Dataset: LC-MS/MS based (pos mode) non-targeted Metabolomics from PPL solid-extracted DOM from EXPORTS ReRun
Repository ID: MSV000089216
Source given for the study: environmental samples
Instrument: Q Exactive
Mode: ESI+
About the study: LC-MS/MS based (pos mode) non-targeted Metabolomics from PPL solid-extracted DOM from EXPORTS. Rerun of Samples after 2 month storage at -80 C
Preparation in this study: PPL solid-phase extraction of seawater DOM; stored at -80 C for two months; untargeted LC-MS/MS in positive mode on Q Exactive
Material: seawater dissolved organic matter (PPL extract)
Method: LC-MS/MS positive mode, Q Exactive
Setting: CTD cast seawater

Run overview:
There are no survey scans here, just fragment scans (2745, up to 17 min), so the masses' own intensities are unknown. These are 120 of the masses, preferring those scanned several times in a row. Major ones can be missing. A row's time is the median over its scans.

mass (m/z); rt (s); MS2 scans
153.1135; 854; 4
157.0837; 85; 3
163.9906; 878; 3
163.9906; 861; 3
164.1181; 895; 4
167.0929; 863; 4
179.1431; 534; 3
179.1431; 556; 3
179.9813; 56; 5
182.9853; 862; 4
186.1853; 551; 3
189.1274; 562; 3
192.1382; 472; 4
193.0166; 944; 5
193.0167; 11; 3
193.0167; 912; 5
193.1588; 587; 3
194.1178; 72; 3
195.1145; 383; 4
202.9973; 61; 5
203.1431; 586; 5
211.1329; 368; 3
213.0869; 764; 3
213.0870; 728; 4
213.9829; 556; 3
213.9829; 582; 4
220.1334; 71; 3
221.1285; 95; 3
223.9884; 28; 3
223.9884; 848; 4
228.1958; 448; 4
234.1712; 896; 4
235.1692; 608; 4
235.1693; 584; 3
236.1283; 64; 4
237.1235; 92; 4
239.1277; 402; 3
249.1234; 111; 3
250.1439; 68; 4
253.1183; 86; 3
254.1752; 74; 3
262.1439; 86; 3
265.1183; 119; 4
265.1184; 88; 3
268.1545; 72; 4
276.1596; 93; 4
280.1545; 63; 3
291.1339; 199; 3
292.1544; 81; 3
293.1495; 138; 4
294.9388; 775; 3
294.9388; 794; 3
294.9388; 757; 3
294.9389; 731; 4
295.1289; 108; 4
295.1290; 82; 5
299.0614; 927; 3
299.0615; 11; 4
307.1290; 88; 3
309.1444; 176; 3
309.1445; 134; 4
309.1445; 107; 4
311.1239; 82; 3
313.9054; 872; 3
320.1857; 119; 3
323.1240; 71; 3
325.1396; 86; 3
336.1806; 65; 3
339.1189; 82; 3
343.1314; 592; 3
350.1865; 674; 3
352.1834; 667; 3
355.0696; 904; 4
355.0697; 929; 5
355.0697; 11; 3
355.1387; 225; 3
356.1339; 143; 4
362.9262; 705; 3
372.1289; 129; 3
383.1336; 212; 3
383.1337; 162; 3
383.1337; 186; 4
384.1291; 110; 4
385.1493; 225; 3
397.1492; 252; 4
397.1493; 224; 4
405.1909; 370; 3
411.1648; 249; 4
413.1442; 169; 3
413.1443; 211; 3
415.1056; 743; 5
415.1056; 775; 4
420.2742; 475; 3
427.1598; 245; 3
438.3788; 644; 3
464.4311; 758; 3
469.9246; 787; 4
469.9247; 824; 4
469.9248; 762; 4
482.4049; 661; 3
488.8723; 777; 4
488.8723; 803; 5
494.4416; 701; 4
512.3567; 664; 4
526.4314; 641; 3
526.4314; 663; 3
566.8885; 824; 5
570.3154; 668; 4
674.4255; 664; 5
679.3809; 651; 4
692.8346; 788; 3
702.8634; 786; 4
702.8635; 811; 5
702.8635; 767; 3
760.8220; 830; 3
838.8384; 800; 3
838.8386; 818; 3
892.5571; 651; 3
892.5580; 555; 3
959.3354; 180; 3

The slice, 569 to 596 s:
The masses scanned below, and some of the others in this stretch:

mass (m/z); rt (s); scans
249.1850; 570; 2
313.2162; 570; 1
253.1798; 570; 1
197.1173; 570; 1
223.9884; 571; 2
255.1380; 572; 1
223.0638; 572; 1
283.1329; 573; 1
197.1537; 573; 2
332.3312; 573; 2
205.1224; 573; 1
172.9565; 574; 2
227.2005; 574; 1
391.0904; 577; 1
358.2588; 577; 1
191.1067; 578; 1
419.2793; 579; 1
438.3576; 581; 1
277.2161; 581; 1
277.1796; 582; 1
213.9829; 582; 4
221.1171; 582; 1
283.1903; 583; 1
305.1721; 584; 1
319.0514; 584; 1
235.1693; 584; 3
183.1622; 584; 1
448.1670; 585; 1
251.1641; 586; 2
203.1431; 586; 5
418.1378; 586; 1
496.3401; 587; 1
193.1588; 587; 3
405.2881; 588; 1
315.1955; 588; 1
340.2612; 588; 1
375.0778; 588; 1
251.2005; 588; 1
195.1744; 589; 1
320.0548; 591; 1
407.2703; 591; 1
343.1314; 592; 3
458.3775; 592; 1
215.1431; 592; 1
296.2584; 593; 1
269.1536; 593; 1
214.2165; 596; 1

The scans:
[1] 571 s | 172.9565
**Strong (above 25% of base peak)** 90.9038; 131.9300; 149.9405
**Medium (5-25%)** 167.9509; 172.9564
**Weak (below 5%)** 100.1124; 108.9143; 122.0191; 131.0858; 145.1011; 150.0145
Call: Reads as inorganic or metal-containing ion.

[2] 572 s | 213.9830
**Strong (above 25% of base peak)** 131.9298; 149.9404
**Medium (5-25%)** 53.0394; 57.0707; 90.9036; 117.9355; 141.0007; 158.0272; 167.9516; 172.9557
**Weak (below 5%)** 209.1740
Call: Reads as inorganic or metal-containing ion. This scan alone may not settle the call.

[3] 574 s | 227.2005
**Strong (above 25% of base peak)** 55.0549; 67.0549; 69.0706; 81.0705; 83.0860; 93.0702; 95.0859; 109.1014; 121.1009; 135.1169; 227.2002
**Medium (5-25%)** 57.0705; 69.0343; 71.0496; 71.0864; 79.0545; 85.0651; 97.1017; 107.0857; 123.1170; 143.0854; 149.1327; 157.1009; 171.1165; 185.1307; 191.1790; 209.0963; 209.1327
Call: C14H27O2+; most likely C14H26O2 as [M+H]+. No structure assigned.
Annotated peaks:
- 227.2002 precursor
- 191.1790 C14H23+
- 149.1327 C11H17+
- 123.1170 C9H15+
- 121.1009 C9H13+
- 109.1014 C8H13+
- 107.0857 C8H11+
- 97.1017 C7H13+
- 95.0859 C7H11+
- 93.0702 C7H9+
- 85.0651 C5H9O+
- 83.0860 C6H11+
- 81.0705 C6H9+
- 79.0545 C6H7+
- 71.0864 C5H11+
- 71.0496 C4H7O+
- 69.0706 C5H9+
- 69.0343 C4H5O+
- 67.0549 C5H7+
- 57.0705 C4H9+
- 55.0549 C4H7+
Chance of each structure for C14H26O2 [M+H]+:
- oxacyclopentadecan-8-one, O=C1CCCCCCCOCCCCCC1 0.06
- 14-hydroxytetradec-9-en-2-one, CC(=O)CCCCCCC=CCCCCO 0.05
- tetradeca-5,9-diene-1,14-diol, OCCCCC=CCCC=CCCCCO 0.04
- something else 0.85

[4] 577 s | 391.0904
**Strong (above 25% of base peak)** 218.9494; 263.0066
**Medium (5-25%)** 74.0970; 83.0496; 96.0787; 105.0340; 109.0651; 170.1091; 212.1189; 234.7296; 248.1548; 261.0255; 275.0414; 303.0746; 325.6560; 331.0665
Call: Low-mass fragments fit 109.0651 C7H9O+, 83.0496 C5H7O+, 74.0970 C4H12N+.

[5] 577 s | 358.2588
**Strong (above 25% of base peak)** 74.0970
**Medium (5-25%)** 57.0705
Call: Ion formula C19H36NO5+; adduct and structure open.
Annotated peaks:
- 74.0970 C4H12N+
- 57.0705 C4H9+

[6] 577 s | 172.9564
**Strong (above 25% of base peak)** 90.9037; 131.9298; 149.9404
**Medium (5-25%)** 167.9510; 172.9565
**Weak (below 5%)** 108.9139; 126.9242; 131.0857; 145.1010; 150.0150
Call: Reads as inorganic or metal-containing ion.

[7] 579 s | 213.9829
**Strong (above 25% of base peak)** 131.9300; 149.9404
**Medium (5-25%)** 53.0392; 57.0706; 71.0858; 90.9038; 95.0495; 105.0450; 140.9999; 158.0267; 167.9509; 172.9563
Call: Reads as inorganic or metal-containing ion. This scan alone may not settle the call.

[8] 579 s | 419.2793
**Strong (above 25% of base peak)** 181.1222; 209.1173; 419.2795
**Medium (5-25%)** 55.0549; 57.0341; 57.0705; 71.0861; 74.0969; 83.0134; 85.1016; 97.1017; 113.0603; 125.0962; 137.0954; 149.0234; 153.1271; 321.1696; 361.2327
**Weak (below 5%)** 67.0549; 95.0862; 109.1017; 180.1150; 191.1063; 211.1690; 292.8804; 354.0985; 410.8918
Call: [M+H]+ of C25H38O5; probably smenopyrone, CCc1oc(C(C)C(O)C(C)C2=C(C)C(=O)C(C)C(C(C)CC)O2)c(C)c(=O)c1C or a near isomer.
Annotated peaks:
- 419.2795 precursor
- 321.1696 C18H25O5+
- 211.1690 C13H23O2+
- 209.1173 C12H17O3+
- 191.1063 C12H15O2+
- 181.1222 C11H17O2+
- 153.1271 C10H17O+
- 149.0234 C8H5O3+
- 125.0962 C8H13O+
- 113.0603 C6H9O2+
- 109.1017 C8H13+
- 97.1017 C7H13+
- 95.0862 C7H11+
- 85.1016 C6H13+
- 83.0134 C4H3O2+
- 71.0861 C5H11+
- 67.0549 C5H7+
- 57.0705 C4H9+
- 57.0341 C3H5O+
- 55.0549 C4H7+
Chance of each structure for C25H38O5 [M+H]+:
- smenopyrone, CCc1oc(C(C)C(O)C(C)C2=C(C)C(=O)C(C)C(C(C)CC)O2)c(C)c(=O)c1C 0.46
- something else 0.54

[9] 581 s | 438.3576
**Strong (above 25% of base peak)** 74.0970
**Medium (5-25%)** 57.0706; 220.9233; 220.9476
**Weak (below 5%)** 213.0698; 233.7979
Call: Ion formula probably C26H48NO4+.
Annotated peaks:
- 74.0970 C4H12N+
- 57.0706 C4H9+

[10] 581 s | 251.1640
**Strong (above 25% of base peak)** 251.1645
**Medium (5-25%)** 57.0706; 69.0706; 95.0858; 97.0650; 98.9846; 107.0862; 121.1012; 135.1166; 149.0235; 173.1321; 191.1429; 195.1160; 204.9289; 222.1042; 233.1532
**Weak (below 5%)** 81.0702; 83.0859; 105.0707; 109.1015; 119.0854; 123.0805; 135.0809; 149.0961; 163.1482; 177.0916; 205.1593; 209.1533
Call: C15H23O3+; most likely C15H22O3 as [M+H]+. No structure assigned.
Annotated peaks:
- 251.1645 precursor
- 209.1533 C13H21O2+
- 205.1593 C14H21O+
- 191.1429 C13H19O+
- 177.0916 C11H13O2+
- 173.1321 C13H17+
- 163.1482 C12H19+
- 149.0961 C10H13O+
- 135.1166 C10H15+
- 135.0809 C9H11O+
- 123.0805 C8H11O+
- 121.1012 C9H13+
- 119.0854 C9H11+
- 109.1015 C8H13+
- 107.0862 C8H11+
- 105.0707 C8H9+
- 97.0650 C6H9O+
- 95.0858 C7H11+
- 83.0859 C6H11+
- 81.0702 C6H9+
- 69.0706 C5H9+
- 57.0706 C4H9+
Chance of each structure for C15H22O3 [M+H]+:
- 2-cis,4-trans-xanthoxin, CC(C=CC12OC1(C)CC(O)CC2(C)C)=CC=O 0.12
- something else 0.88

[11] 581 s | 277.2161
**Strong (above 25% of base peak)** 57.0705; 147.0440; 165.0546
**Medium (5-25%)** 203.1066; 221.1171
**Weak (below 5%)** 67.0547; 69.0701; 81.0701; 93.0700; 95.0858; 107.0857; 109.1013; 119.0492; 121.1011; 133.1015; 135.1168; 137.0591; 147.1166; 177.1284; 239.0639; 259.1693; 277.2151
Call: Ion formula C18H29O2+; adduct and structure open.

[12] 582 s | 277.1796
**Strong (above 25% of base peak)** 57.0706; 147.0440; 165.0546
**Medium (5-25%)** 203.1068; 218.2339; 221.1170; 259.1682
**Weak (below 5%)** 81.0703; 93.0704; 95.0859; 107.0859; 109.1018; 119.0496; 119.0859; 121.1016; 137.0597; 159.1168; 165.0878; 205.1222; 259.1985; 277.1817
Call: Likely 3,5-Di-tert-butyl-4-hydroxycinnamic acid, (E)-, CC(C)(C)c1cc(C=CC(=O)O)cc(C(C)(C)C)c1O (C17H24O3, [M+H]+).
Annotated peaks:
- 277.1817 precursor
- 221.1170 C13H17O3+ (piece *c1cc(C=CC(=O)O)cc(C(C)(C)C)c1O)
- 203.1068 C13H15O2+
- 165.0546 C9H9O3+
- 147.0440 C9H7O2+ coumaroyl acylium
- 57.0706 C4H9+ (piece *C(C)(C)C)
Chance of each structure for C17H24O3 [M+H]+:
- 3,5-Di-tert-butyl-4-hydroxycinnamic acid, (E)-, CC(C)(C)c1cc(C=CC(=O)O)cc(C(C)(C)C)c1O 0.71
- 6,8-ditert-butyl-2-hydroxy-2,3-dihydrochromen-4-one, CC(C)(C)c1cc2c(c(C(C)(C)C)c1)OC(O)CC2=O 0.04
- something else 0.25

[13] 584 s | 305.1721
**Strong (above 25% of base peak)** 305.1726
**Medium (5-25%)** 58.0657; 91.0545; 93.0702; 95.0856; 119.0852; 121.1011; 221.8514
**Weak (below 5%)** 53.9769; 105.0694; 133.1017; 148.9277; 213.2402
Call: C16H26NaO4+; most likely C16H26O4 as [M+Na]+. No structure assigned. Another ion of the same compound would help confirm this.
Annotated peaks:
- 305.1726 precursor
- 133.1017 C10H13+
- 121.1011 C9H13+
- 119.0852 C9H11+
- 105.0694 C8H9+
- 95.0856 C7H11+
- 93.0702 C7H9+
- 91.0545 C7H7+

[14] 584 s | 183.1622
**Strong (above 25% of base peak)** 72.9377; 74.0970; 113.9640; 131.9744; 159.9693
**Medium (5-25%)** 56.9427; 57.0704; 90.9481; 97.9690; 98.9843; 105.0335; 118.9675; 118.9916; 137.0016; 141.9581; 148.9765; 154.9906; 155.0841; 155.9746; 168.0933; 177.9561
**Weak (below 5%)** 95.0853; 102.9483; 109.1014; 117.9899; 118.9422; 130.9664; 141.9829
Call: Low-mass fragments fit 74.0970 C4H12N+.

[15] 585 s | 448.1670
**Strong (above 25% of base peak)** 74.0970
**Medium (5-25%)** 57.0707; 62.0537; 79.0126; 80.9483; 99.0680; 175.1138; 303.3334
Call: Candidate ion formulas, none certain: C25H23FN3O4+, score 0.14. Low-mass fragments fit 74.0970 C4H12N+.

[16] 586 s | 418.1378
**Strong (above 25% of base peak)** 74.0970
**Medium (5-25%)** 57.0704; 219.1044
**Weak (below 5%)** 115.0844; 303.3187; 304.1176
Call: Low-mass fragments fit 74.0970 C4H12N+, 57.0704 C4H9+.

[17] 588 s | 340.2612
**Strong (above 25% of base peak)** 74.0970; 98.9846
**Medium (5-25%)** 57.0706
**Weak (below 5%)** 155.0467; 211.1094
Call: Candidate ion formulas, none certain: C21H35NNaO+, score 0.09. Low-mass fragments fit 74.0970 C4H12N+.

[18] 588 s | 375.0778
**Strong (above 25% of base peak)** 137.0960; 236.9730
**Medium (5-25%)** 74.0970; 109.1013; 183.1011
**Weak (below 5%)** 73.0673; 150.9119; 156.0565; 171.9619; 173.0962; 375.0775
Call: Candidate ion formulas, none certain: C18H17Cl2N4O+, score 0.24. Low-mass fragments fit 137.0960 C9H13O+, 109.1013 C8H13+, 74.0970 C4H12N+.

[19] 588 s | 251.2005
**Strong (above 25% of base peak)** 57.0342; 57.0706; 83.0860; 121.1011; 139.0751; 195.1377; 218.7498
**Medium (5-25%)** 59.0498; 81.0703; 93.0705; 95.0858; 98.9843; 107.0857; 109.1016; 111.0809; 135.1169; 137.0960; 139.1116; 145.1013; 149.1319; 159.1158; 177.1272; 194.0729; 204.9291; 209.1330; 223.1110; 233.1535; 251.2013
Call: C16H27O2+; most likely C16H26O2 as [M+H]+. No structure assigned.
Annotated peaks:
- 251.2013 precursor
- 195.1377 C12H19O2+
- 177.1272 C12H17O+
- 149.1319 C11H17+
- 139.1116 C9H15O+
- 139.0751 C8H11O2+
- 137.0960 C9H13O+
- 135.1169 C10H15+
- 121.1011 C9H13+
- 111.0809 C7H11O+
- 109.1016 C8H13+
- 107.0857 C8H11+
- 95.0858 C7H11+
- 93.0705 C7H9+
- 83.0860 C6H11+
- 81.0703 C6H9+
- 59.0498 C3H7O+
- 57.0706 C4H9+
- 57.0342 C3H5O+

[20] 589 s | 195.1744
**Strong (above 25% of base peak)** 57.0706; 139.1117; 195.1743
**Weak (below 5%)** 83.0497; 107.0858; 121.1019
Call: C13H23O+; most likely C13H22O as [M+H]+. No structure assigned.
Annotated peaks:
- 195.1743 precursor
- 139.1117 C9H15O+
- 57.0706 C4H9+

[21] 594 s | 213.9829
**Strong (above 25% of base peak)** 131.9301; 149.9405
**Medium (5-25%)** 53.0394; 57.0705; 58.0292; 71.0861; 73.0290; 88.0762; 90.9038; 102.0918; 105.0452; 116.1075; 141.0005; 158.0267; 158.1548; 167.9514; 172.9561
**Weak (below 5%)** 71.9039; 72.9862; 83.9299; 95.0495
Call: Reads as inorganic or metal-containing ion. This scan alone may not settle the call.

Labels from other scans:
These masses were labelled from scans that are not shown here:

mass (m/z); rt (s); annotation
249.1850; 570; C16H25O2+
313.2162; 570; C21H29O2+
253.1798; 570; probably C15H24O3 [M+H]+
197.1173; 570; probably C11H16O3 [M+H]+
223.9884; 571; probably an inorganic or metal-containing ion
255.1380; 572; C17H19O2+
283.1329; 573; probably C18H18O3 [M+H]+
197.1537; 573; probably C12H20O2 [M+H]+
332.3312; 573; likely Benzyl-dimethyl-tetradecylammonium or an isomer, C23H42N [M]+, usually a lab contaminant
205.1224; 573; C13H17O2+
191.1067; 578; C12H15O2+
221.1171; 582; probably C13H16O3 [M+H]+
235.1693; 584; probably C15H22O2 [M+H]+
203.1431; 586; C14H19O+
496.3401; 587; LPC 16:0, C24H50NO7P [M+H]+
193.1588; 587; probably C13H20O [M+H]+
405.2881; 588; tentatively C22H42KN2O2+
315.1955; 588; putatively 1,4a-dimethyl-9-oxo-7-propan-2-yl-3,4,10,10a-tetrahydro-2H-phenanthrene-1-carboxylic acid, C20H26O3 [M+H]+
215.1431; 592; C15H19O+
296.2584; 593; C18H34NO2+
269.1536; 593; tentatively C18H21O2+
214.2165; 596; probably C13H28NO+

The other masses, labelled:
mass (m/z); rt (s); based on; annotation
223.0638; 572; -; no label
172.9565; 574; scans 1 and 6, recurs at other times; probably an inorganic or metal-containing ion (perhaps background, or a peak's tail)
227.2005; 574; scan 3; probably C14H26O2 [M+H]+
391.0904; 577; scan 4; no label
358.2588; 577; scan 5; C19H36NO5+
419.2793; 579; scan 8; likely smenopyrone or an isomer, C25H38O5 [M+H]+
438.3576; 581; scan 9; tentatively C26H48NO4+
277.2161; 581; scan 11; probably C18H29O2+
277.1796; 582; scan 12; likely 3,5-Di-tert-butyl-4-hydroxycinnamic acid, (E)-, C17H24O3 [M+H]+, usually a lab contaminant
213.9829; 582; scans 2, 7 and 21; probably an inorganic or metal-containing ion
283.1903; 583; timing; probably [M+H]+ of the molecule that gives 305.1721 (C16H26O4)
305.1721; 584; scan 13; probably C16H26O4 [M+Na]+
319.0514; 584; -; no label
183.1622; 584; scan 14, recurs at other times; no label (perhaps background, or a peak's tail)
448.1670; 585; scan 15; no label
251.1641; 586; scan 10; probably C15H22O3 [M+H]+
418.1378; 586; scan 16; no label
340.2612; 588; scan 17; no label
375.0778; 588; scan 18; no label
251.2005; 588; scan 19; probably C16H26O2 [M+H]+
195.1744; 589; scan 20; probably C13H22O [M+H]+
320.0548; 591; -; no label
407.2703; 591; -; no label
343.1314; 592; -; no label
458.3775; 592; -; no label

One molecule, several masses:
- At 584 s, 2 masses probably come from one molecule, C16H26O4: 305.1721 [M+Na]+ and 283.1903 [M+H]+.